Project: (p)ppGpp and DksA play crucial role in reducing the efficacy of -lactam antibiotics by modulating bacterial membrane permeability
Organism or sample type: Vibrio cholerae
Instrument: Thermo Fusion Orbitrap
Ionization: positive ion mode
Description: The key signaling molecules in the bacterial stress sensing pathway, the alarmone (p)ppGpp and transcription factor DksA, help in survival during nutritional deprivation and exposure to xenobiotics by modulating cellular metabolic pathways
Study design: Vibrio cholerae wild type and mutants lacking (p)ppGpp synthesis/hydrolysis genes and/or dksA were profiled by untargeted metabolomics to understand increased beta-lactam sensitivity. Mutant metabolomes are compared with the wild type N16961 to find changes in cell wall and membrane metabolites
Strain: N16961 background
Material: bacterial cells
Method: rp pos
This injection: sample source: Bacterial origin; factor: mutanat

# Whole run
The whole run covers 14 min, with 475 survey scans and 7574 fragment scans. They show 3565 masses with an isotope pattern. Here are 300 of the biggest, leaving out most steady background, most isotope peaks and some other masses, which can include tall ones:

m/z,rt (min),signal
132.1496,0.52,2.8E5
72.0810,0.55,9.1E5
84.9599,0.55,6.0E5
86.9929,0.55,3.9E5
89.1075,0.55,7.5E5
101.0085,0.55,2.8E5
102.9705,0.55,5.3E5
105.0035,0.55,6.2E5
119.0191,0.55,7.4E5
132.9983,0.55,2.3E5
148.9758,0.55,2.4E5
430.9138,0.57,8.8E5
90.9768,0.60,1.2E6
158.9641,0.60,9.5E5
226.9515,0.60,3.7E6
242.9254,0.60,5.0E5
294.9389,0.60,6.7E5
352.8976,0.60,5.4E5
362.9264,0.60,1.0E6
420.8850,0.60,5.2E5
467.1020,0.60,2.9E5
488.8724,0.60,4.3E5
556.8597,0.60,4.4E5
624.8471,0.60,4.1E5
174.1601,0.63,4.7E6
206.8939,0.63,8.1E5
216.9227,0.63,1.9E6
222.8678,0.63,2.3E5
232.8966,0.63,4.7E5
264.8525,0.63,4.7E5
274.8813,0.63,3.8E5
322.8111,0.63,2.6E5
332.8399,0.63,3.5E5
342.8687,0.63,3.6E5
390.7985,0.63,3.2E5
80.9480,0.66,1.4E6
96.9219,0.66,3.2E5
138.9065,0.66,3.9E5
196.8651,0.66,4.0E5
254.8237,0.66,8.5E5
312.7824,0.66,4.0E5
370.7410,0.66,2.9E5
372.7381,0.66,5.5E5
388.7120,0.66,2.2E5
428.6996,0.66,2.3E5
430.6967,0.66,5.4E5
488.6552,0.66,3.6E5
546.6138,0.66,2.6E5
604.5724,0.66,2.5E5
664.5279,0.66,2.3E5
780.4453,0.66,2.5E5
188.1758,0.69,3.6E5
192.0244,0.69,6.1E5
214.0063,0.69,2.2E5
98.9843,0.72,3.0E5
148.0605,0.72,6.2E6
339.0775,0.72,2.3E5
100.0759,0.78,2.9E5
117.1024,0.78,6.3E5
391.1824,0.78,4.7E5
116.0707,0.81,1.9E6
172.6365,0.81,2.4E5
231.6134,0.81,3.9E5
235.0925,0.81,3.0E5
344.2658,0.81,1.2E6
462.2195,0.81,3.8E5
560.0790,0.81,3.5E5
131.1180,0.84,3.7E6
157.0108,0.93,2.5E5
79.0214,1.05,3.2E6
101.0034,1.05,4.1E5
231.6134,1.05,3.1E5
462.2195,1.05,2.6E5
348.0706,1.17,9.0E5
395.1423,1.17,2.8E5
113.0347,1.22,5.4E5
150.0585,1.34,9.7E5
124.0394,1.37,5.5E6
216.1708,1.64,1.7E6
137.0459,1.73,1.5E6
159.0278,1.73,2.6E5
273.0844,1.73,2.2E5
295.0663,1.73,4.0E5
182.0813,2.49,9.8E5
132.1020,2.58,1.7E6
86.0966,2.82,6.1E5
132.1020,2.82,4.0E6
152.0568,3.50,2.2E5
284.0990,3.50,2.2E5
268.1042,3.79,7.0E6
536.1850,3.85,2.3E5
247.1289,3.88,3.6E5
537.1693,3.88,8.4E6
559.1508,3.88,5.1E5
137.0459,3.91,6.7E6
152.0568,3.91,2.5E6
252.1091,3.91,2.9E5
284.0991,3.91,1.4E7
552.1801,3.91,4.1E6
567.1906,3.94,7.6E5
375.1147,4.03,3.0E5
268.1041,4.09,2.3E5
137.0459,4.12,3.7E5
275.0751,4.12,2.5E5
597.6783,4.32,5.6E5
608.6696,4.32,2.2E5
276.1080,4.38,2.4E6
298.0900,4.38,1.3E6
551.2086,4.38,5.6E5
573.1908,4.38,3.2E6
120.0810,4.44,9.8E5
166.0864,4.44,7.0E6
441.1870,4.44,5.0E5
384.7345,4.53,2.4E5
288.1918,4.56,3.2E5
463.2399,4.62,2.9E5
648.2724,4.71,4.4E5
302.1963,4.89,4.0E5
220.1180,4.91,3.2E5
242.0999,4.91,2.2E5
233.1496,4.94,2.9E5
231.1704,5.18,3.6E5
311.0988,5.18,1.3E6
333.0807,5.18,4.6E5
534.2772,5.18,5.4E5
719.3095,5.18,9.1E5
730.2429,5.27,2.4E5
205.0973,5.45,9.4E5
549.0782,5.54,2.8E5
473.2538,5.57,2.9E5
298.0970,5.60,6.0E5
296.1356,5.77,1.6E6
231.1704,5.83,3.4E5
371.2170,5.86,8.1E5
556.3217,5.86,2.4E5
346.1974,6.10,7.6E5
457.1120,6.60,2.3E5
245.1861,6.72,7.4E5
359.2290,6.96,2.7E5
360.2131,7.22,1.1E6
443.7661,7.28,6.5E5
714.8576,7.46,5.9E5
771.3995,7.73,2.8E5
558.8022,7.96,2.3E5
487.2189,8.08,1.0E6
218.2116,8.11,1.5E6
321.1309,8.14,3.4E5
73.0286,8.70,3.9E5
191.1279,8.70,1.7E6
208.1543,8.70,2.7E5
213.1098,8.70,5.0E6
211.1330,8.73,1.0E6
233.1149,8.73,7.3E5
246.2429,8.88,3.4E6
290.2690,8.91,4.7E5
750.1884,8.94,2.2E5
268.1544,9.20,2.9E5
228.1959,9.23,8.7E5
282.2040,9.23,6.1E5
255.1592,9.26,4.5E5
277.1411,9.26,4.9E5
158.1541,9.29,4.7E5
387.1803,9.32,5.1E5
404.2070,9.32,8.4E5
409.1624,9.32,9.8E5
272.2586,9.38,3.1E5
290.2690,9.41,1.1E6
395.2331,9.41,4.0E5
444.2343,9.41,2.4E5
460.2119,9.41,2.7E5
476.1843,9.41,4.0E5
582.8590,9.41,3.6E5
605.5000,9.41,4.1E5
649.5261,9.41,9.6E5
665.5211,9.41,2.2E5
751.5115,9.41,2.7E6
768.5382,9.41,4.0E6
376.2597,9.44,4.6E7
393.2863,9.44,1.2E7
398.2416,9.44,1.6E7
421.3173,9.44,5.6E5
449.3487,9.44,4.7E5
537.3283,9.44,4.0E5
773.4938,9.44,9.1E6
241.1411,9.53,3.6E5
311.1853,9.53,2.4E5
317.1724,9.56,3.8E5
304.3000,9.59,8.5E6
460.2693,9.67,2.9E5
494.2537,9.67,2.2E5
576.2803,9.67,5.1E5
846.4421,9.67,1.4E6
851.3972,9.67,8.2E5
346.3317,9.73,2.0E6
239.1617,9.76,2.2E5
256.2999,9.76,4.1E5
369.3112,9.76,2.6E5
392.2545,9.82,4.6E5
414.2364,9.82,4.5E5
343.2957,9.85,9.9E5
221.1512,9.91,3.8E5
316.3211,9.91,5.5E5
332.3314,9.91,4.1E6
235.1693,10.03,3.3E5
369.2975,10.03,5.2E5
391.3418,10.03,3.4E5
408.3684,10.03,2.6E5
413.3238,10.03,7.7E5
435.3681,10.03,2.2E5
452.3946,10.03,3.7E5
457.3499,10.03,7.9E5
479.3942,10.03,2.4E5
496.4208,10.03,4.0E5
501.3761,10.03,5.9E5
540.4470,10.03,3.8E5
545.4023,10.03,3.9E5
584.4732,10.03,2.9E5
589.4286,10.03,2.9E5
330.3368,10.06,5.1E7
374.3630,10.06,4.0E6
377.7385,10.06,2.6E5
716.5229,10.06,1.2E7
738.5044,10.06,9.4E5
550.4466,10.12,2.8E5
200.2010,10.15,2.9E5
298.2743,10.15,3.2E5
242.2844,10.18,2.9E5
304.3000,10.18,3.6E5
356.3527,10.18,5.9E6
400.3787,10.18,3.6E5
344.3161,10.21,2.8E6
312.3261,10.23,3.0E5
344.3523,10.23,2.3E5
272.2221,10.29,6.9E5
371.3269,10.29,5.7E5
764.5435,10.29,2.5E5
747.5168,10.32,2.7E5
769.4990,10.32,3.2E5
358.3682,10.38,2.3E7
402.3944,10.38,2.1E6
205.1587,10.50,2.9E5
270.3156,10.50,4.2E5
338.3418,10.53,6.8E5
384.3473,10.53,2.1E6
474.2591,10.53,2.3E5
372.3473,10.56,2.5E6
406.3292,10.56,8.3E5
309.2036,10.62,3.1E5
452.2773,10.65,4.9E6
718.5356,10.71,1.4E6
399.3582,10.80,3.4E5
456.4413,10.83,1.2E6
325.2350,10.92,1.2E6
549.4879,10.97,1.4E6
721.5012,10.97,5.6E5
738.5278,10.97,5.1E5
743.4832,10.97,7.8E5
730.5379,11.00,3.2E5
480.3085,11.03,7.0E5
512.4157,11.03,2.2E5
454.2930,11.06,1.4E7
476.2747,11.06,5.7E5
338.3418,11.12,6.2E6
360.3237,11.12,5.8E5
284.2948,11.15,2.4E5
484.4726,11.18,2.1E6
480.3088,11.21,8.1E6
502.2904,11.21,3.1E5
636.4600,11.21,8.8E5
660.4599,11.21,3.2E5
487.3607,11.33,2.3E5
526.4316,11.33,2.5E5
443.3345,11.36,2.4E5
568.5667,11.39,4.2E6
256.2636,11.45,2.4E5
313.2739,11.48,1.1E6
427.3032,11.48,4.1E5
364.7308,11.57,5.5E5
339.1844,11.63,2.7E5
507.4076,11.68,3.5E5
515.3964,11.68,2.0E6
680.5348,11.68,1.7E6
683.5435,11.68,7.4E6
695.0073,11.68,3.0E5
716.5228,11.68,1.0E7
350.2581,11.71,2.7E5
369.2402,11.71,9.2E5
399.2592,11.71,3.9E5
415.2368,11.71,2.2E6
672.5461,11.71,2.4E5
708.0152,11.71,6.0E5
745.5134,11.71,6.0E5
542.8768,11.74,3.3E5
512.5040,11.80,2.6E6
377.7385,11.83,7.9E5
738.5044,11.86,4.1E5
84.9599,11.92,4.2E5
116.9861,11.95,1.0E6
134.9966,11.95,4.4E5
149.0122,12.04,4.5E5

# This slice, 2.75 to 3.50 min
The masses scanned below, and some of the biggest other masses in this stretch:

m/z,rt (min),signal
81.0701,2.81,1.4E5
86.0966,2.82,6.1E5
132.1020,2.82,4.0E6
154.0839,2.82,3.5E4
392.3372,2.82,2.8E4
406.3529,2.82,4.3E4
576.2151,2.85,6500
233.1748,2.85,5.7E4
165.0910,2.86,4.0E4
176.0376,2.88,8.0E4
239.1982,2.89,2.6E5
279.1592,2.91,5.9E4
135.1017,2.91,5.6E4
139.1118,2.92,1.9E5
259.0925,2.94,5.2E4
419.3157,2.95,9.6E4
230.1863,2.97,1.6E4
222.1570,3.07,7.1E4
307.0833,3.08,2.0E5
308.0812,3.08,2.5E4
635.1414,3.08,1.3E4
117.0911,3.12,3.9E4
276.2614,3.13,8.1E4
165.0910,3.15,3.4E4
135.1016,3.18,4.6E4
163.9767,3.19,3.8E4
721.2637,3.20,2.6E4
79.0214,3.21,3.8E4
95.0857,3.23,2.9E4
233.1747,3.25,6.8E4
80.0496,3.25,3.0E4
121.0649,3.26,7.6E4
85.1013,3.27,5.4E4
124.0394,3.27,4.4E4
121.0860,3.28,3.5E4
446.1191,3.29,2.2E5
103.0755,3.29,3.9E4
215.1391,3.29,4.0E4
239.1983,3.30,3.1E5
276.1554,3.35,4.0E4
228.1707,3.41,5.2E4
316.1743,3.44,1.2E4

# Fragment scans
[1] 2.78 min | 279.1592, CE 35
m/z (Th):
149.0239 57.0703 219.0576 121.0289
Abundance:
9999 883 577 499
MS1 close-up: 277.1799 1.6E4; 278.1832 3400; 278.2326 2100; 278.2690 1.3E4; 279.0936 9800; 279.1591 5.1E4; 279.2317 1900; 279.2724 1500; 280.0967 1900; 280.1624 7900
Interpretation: [M+H]+ of C16H22O4; probably Dibutyl phthalate, CCCCOC(=O)c1ccccc1C(=O)OCCCC or a near isomer. Confidence 0.82. Likely class: Benzene and substituted derivatives.
Fragment ions: m/z 57.0703 C4H9+; m/z 121.0289 C7H5O2+ (C9H18O2 lost); m/z 149.0239 C8H5O3+ (C8H18O lost)

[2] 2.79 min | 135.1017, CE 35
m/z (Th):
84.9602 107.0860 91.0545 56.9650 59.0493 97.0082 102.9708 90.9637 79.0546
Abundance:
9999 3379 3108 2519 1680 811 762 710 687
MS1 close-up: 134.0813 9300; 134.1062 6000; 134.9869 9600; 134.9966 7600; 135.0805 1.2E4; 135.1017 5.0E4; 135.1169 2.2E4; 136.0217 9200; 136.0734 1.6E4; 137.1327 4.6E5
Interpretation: Best ion formula, uncertain: C6H15O3+. Much of the strong signal is not assigned to this ion. The spectrum may be mixed.

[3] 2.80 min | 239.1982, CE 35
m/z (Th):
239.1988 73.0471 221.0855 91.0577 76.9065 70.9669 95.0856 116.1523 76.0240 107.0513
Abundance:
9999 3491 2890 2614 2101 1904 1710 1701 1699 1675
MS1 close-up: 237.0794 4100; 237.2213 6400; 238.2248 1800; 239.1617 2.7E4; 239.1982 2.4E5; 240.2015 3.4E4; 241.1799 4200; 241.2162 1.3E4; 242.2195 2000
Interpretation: Reads as siloxane background ion. This scan alone may not settle the call. Confidence 0.93.

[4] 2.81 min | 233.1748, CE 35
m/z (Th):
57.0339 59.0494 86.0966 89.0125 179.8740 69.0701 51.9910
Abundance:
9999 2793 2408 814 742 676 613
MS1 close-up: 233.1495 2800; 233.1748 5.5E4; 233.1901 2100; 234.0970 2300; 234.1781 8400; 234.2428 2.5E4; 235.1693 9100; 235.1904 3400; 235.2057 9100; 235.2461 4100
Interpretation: By mass alone: 86.0966 C5H12N+, 69.0701 C5H9+, 59.0494 C3H7O+, 57.0339 C3H5O+. Possible markers: 86.0966 (leucine or isoleucine immonium). No confident formula. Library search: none.

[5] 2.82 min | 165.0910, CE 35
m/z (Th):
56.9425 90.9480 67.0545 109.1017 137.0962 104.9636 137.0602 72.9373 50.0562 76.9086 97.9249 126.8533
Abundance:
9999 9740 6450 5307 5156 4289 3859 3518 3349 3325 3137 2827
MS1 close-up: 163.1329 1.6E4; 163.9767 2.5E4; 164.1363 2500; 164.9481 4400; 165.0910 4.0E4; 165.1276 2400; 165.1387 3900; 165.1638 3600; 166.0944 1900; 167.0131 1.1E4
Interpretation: Best ion formula, uncertain: C10H13O2+. Much of the strong signal is not assigned to this ion.

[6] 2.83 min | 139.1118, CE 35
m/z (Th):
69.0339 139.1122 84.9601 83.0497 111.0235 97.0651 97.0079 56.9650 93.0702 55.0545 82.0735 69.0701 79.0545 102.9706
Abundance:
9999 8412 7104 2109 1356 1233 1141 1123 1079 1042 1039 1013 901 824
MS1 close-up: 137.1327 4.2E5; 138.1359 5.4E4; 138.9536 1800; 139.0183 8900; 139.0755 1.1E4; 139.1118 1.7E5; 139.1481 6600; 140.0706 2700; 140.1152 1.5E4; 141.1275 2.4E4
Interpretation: C9H15O+; most likely C9H14O as [M+H]+. No structure assigned. Confidence 0.84. Likely class: Organooxygen compounds.
Fragment ions: m/z 55.0545 C4H7+ (C5H8O lost); m/z 69.0339 C4H5O+ (C5H10 lost); m/z 69.0701 C5H9+ (C4H6O lost); m/z 79.0545 C6H7+ (C3H8O lost); m/z 83.0497 C5H7O+ (C4H8 lost); m/z 93.0702 C7H9+ (C2H6O lost); m/z 97.0651 C6H9O+ (C3H6 lost); m/z 139.1122 C9H15O+ precursor
Structure candidates for C9H14O [M+H]+, most likely first: Isophorone, CC1=CC(=O)CC(C)(C)C1: 49%; 3,4,5-trimethylcyclohex-2-en-1-one, CC1=CC(=O)CC(C)C1C: 9%; 3,5-dimethylcyclohept-2-en-1-one, CC1=CC(=O)CCC(C)C1: 5%; 5-ethyl-3-methylcyclohex-2-en-1-one, CCC1CC(=O)C=C(C)C1: 5%; not listed: 32%

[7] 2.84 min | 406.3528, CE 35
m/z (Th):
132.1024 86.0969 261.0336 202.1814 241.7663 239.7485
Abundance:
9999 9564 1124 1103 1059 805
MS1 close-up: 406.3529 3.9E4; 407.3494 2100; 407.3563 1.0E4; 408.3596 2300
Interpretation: Best ion formula, uncertain: C22H48NO5+. Confidence 0.65.
Fragment ions: m/z 86.0969 C5H12N+; m/z 132.1024 C6H14NO2+; m/z 202.1814 C11H24NO2+

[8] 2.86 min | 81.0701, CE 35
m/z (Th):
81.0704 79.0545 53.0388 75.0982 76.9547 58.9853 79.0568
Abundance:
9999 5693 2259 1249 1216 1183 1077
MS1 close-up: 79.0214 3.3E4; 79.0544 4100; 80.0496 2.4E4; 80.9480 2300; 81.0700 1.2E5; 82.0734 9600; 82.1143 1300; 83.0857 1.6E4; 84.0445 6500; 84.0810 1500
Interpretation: The ion is C6H9+. This scan alone may not settle the call.

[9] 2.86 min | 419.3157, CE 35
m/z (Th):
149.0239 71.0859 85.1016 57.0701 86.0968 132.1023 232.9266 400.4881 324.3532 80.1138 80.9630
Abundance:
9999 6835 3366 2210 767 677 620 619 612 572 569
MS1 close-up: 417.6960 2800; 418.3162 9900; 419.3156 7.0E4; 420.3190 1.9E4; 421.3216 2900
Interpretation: Ranked ion formulas (unconfirmed): C26H43O4+, score 0.83. The first would be C26H42O4 as [M+H]+. If C26H43O4+: assigned product ions: 149.0239 C8H5O3+, 85.1016 C6H13+, 71.0859 C5H11+, 57.0701 C4H9+. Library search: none.

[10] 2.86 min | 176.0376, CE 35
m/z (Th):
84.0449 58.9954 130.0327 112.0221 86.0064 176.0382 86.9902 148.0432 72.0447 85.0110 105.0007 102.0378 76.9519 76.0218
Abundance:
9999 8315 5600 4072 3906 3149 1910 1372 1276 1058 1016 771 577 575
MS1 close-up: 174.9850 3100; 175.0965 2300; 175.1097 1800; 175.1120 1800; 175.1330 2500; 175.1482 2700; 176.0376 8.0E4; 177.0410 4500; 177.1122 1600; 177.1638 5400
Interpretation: The ion is C6H10NO3S+. Confidence 0.99. Likely class: Carboxylic acids and derivatives.
Fragment ions: m/z 58.9954 C2H3S+ (C4H7NO3 lost); m/z 72.0447 C3H6NO+ (C3H4O2S lost); m/z 76.0218 C2H6NS+ (C4H4O3 lost); m/z 84.0449 C4H6NO+ (C2H4O2S lost); m/z 85.0110 C4H5S+ (C2H5NO3 lost); m/z 86.0064 C3H4NS+ (C3H6O3 lost); m/z 86.9902 C3H3OS+ (C3H7NO2 lost); m/z 102.0378 C4H8NS+ (C2H2O3 lost); m/z 105.0007 C3H5O2S+ (C3H5NO lost); m/z 112.0221 C5H6NS+ (CH2O2 + H2O lost); m/z 130.0327 C5H8NOS+ (CH2O2 lost); m/z 148.0432 C5H10NO2S+ (CO lost); m/z 176.0382 C6H10NO3S+ precursor
Structure candidates for C6H9NO3S [M+H]+, most likely first: 2-acetyl-1,3-thiazolidine-4-carboxylic acid, CC(=O)C1NC(C(=O)O)CS1: 27%; O=CCC1NC(C(=O)O)CS1 (in silico): 3%; not listed: 70%

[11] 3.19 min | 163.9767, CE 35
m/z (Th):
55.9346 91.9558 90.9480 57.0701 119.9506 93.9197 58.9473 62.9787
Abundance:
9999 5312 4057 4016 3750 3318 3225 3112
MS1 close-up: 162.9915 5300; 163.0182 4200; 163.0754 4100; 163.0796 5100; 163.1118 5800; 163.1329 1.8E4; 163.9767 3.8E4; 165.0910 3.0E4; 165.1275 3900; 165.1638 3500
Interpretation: Reads as inorganic or metal-containing ion. Confidence 0.80.

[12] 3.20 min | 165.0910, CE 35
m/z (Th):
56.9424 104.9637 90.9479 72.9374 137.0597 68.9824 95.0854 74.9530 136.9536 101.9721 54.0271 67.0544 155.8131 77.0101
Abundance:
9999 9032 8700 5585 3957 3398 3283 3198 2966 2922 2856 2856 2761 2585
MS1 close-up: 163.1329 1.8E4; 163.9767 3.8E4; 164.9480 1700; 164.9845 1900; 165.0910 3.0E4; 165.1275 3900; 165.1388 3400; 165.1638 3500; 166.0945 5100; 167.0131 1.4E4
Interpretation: Best ion formula, uncertain: C10H13O2+. Much of the strong signal is not assigned to this ion.

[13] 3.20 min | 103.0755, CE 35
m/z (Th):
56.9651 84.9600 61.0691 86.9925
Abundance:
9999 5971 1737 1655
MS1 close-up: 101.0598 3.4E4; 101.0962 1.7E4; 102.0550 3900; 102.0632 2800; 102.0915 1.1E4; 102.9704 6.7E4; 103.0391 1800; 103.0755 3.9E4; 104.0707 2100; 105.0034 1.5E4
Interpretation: C5H11O2+; most likely C5H10O2 as [M+H]+. No structure assigned. Much of the strong signal is not assigned to this ion. The spectrum may be mixed.

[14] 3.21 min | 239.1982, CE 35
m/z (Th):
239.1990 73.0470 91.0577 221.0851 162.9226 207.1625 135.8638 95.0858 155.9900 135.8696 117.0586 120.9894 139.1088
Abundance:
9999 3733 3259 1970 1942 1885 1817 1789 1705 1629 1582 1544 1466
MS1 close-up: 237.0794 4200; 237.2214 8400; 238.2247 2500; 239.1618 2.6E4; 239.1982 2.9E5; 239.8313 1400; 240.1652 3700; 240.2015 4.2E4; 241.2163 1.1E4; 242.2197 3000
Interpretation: Reads as siloxane background ion. This scan alone may not settle the call. Confidence 0.93.

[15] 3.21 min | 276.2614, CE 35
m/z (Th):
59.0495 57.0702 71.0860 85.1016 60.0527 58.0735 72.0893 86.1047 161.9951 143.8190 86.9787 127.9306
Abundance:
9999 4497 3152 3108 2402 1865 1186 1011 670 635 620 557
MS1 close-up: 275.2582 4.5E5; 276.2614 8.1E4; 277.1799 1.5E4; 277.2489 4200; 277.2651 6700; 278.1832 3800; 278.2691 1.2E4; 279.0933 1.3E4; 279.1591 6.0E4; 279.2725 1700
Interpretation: C16H35O3+; most likely C16H34O3 as [M+H]+. No structure assigned. The selected precursor is its M+1 isotope peak. Confidence 0.92.

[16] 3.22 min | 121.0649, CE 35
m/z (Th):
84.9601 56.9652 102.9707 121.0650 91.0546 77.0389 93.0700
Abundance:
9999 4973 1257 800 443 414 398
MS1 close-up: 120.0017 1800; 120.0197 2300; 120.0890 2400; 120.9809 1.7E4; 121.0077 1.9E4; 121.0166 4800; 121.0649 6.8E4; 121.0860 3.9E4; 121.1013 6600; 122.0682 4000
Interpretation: Best ion formula, uncertain: C8H9O+. This spectrum alone may not be enough to confirm it. Much of the strong signal is not assigned to this ion. The spectrum may be mixed.

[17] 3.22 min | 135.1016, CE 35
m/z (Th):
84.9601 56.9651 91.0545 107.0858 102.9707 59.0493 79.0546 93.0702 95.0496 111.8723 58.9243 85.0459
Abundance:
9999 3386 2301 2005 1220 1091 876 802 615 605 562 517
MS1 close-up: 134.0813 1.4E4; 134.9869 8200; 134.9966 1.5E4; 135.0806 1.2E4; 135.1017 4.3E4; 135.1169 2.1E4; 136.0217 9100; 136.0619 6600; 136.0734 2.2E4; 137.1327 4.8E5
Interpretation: Best ion formula, uncertain: C6H15O3+. Much of the strong signal is not assigned to this ion. The spectrum may be mixed.

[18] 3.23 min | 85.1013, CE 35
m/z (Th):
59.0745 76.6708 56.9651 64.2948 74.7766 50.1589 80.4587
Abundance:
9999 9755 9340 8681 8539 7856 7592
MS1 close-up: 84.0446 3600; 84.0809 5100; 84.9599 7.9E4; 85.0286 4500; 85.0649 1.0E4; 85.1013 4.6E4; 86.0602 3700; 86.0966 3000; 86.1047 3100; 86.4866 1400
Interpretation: Best ion formula, uncertain: C6H13+. This scan alone may not settle the call. Much of the strong signal is not assigned to this ion. The spectrum may be mixed.

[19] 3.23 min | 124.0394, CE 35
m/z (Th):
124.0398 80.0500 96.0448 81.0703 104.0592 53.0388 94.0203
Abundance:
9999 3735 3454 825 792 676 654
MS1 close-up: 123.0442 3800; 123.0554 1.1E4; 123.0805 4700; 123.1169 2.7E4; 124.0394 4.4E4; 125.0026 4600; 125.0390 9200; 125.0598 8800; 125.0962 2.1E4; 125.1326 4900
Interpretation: [M+H]+ of C6H5NO2, probably nicotinic acid, O=C(O)c1cccnc1. Confidence 0.73. Likely class: Pyridines and derivatives.
Fragment ions: m/z 53.0388 C4H5+ (C2HNO2 lost); m/z 80.0500 C5H6N+ (CO2 lost); m/z 96.0448 C5H6NO+ (CO lost); m/z 124.0398 C6H6NO2+ precursor
Structure candidates for C6H5NO2 [M+H]+, most likely first: nicotinic acid, O=C(O)c1cccnc1: 73%; Isonicotinic acid, O=C(O)c1ccncc1: 7%; 1,4-dihydrofuro[3,4-b]pyrrol-6-one, O=C1OCc2cc[nH]c21: 3%; not listed: 17%

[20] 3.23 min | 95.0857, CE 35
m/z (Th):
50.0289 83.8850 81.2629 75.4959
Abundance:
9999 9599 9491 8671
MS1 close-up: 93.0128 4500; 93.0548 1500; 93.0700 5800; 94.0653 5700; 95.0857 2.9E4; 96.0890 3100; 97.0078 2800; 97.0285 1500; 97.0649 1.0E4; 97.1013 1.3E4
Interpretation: The ion is C7H11+. This scan alone may not settle the call. Much of the strong signal is not assigned to this ion.

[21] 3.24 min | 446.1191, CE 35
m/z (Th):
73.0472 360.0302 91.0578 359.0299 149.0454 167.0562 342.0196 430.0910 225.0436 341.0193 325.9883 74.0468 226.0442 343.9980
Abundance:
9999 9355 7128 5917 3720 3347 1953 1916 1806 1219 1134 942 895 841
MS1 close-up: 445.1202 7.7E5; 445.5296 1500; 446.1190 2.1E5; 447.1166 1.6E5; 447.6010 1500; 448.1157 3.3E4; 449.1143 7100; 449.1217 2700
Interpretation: Reads as siloxane background ion. Confidence 0.95.

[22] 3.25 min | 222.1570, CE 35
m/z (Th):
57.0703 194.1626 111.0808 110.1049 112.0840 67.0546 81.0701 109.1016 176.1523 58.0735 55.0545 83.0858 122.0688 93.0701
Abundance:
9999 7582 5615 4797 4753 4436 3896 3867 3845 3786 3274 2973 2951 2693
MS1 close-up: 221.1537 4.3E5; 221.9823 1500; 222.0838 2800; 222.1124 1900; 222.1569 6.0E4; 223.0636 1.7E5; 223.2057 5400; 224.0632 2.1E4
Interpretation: The ion is C14H21O2+. The selected precursor is its M+1 isotope peak.

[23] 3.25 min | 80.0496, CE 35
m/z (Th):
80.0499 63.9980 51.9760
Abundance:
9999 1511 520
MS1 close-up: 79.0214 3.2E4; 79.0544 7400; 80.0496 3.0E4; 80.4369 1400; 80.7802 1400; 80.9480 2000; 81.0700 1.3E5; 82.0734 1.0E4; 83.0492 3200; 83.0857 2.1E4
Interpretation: Best ion formula, uncertain: C5H6N+. This scan alone may not settle the call.

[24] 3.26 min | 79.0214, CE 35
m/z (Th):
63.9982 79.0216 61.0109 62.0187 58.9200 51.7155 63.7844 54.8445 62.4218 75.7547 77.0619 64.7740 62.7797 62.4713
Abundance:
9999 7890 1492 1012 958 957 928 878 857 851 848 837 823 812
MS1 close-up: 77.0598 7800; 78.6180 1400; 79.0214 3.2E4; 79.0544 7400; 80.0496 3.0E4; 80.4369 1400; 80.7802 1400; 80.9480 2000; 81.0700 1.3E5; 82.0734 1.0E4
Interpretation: [M+H]+ of C2H6OS, probably Dimethyl sulfoxide, C[S+](C)[O-]. Confidence 0.90.
Fragment ions: m/z 61.0109 C2H5S+ (H2O lost); m/z 79.0216 C2H7OS+ precursor
Structure candidates for C2H6OS [M+H]+, most likely first: Dimethyl sulfoxide, C[S+](C)[O-]: 90%; not listed: 10%

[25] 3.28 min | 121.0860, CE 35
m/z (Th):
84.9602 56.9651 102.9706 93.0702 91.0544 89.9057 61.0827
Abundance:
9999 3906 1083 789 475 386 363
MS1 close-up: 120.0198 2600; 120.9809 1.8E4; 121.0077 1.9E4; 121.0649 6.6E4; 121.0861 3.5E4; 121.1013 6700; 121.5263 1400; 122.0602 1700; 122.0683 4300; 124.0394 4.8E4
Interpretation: Best ion formula, uncertain: C5H13O3+. This ion alone may not settle the call. Much of the strong signal is not assigned to this ion. The spectrum may be mixed.

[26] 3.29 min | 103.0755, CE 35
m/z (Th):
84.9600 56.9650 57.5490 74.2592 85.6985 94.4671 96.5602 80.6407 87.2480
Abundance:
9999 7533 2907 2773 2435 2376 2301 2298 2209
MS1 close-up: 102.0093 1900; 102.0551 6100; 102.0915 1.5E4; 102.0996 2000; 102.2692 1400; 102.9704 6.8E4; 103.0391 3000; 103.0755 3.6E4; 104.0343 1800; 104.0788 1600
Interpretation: Best ion formula, uncertain: C5H11O2+. This scan alone may not settle the call. Much of the strong signal is not assigned to this ion. The spectrum may be mixed.

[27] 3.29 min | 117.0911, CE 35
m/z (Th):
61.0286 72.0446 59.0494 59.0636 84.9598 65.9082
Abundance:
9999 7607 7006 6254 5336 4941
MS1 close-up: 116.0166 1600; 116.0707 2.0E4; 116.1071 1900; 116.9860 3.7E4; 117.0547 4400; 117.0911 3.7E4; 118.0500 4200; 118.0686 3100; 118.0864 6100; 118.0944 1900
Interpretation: The ion is C6H13O2+. Much of the strong signal is not assigned to this ion. The spectrum may be mixed.

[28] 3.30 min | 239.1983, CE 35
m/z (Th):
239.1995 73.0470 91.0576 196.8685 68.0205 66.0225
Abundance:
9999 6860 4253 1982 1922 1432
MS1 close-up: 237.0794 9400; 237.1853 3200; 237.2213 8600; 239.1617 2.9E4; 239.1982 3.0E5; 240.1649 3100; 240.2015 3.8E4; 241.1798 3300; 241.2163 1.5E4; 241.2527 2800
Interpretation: Reads as siloxane background ion. This scan alone may not settle the call. Confidence 0.93.

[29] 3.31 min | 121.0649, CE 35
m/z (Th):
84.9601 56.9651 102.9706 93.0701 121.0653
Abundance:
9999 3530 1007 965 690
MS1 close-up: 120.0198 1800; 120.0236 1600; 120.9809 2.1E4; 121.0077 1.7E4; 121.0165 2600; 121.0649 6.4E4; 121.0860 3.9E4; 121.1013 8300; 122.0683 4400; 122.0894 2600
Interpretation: Best ion formula, uncertain: C8H9O+. This spectrum alone may not be enough to confirm it. Much of the strong signal is not assigned to this ion. The spectrum may be mixed.

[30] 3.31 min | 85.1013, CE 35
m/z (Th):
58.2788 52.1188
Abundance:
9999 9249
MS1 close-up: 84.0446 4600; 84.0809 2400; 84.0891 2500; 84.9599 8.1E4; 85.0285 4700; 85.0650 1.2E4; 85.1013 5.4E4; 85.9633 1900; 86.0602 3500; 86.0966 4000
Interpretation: Best ion formula, uncertain: C6H13+. This scan alone may not settle the call. Much of the strong signal is not assigned to this ion. The spectrum may be mixed.

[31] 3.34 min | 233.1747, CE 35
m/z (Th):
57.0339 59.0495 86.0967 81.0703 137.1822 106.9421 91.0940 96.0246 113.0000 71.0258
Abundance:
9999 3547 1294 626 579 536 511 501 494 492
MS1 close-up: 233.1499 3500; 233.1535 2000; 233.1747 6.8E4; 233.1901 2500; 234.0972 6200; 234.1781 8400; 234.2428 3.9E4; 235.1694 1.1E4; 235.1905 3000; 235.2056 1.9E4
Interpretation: By mass alone: 86.0967 C5H12N+, 59.0495 C3H7O+, 57.0339 C3H5O+. No confident formula. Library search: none.

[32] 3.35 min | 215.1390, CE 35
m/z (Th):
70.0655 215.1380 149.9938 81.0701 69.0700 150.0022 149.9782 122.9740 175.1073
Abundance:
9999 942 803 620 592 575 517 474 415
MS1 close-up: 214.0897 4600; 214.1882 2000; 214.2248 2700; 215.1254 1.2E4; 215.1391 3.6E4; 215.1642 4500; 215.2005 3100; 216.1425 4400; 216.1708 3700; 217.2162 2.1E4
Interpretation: Best ion formula, uncertain: C10H19N2O3+. Confidence 0.90. Likely class: Carboxylic acids and derivatives.
Fragment ions: m/z 69.0700 C5H9+ (C5H10N2O3 lost); m/z 70.0655 C4H8N+ (C6H11NO3 lost); m/z 81.0701 C6H9+ (C4H10N2O3 lost); m/z 215.1380 C10H19N2O3+ precursor

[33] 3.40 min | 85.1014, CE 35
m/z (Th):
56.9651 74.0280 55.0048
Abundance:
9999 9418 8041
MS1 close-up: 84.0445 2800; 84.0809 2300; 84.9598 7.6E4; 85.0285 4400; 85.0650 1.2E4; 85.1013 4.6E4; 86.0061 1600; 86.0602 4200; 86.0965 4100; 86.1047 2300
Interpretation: Best ion formula, uncertain: C6H13+. Much of the strong signal is not assigned to this ion. The spectrum may be mixed.

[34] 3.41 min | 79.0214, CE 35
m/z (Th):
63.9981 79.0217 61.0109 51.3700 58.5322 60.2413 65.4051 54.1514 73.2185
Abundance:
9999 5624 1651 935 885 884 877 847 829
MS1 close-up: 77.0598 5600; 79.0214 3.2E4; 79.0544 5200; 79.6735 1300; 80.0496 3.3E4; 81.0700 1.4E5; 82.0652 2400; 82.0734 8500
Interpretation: C2H6OS, seen as [M+H]+; assigned to Dimethyl sulfoxide, C[S+](C)[O-]. Confidence 0.90.
Fragment ions: m/z 61.0109 C2H5S+ (H2O lost); m/z 79.0217 C2H7OS+ precursor
Structure candidates for C2H6OS [M+H]+, most likely first: Dimethyl sulfoxide, C[S+](C)[O-]: 90%; not listed: 10%

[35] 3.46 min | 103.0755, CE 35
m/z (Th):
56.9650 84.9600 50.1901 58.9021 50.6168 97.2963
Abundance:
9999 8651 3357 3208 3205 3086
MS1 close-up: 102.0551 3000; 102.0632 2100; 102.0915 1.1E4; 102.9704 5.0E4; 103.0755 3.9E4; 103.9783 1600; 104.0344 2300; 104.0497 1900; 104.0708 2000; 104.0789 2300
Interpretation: The ion is C5H11O2+. This scan alone may not settle the call. Much of the strong signal is not assigned to this ion. The spectrum may be mixed.

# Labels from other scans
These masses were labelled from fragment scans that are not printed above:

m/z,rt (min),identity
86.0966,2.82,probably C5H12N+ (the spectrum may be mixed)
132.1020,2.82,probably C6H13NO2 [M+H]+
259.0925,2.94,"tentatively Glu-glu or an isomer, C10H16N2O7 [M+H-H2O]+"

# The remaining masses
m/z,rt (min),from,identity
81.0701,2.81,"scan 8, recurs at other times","probably C6H9+ (perhaps background, or a peak's tail)"
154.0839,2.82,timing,probably [M+Na]+ of the molecule that gives 132.1020 (C6H13NO2)
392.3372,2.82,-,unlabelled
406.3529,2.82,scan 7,tentatively C22H48NO5+
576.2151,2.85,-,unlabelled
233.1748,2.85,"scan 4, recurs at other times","unlabelled (perhaps background, or a peak's tail)"
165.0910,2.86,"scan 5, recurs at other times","tentatively C10H13O2+ (the spectrum may be mixed) (perhaps background, or a peak's tail)"
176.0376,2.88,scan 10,C6H10NO3S+
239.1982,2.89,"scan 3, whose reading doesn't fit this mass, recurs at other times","unlabelled (perhaps background, or a peak's tail)"
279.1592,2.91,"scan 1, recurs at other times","likely Dibutyl phthalate or an isomer, C16H22O4 [M+H]+, usually a lab contaminant (perhaps background, or a peak's tail)"
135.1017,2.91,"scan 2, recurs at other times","tentatively C6H15O3+ (the spectrum may be mixed) (perhaps background, or a peak's tail)"
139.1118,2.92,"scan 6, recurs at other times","probably C9H14O [M+H]+ (perhaps background, or a peak's tail)"
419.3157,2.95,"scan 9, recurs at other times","unlabelled (perhaps background, or a peak's tail)"
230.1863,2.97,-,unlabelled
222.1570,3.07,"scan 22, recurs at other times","perhaps an isotope peak of C14H21O2+ (perhaps background, or a peak's tail)"
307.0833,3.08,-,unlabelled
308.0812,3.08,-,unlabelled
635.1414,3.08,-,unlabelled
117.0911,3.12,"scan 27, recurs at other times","probably C6H13O2+ (the spectrum may be mixed) (perhaps background, or a peak's tail)"
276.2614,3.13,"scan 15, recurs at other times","perhaps an isotope peak of C16H35O3+ (perhaps background, or a peak's tail)"
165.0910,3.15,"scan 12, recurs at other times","tentatively C10H13O2+ (the spectrum may be mixed) (perhaps background, or a peak's tail)"
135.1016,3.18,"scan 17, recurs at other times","tentatively C6H15O3+ (the spectrum may be mixed) (perhaps background, or a peak's tail)"
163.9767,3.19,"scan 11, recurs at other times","probably an inorganic or metal-containing ion (perhaps background, or a peak's tail)"
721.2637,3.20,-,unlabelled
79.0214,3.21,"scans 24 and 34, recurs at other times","likely Dimethyl sulfoxide, C2H6OS [M+H]+, usually a lab contaminant (perhaps background, or a peak's tail)"
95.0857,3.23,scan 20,probably C7H11+ (the spectrum may be mixed)
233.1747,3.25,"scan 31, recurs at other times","unlabelled (perhaps background, or a peak's tail)"
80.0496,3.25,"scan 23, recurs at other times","tentatively C5H6N+ (perhaps background, or a peak's tail)"
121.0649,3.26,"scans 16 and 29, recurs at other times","tentatively C8H9O+ (the spectrum may be mixed) (perhaps background, or a peak's tail)"
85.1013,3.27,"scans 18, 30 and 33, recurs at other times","tentatively C6H13+ (the spectrum may be mixed) (perhaps background, or a peak's tail)"
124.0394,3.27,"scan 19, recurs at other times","likely nicotinic acid, C6H5NO2 [M+H]+ (perhaps background, or a peak's tail)"
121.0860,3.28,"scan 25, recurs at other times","tentatively C5H13O3+ (the spectrum may be mixed) (perhaps background, or a peak's tail)"
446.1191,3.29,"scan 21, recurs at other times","probably a siloxane background ion (perhaps background, or a peak's tail)"
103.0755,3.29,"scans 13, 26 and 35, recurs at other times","probably C5H10O2 [M+H]+ (the spectrum may be mixed) (perhaps background, or a peak's tail)"
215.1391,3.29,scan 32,tentatively C10H19N2O3+
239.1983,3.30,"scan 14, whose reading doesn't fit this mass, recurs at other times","unlabelled (perhaps background, or a peak's tail)"
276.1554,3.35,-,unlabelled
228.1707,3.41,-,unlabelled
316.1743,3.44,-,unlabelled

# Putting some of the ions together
- At 2.82 min, 2 masses probably come from one molecule, C6H13NO2: 132.1020 [M+H]+ and 154.0839 [M+Na]+.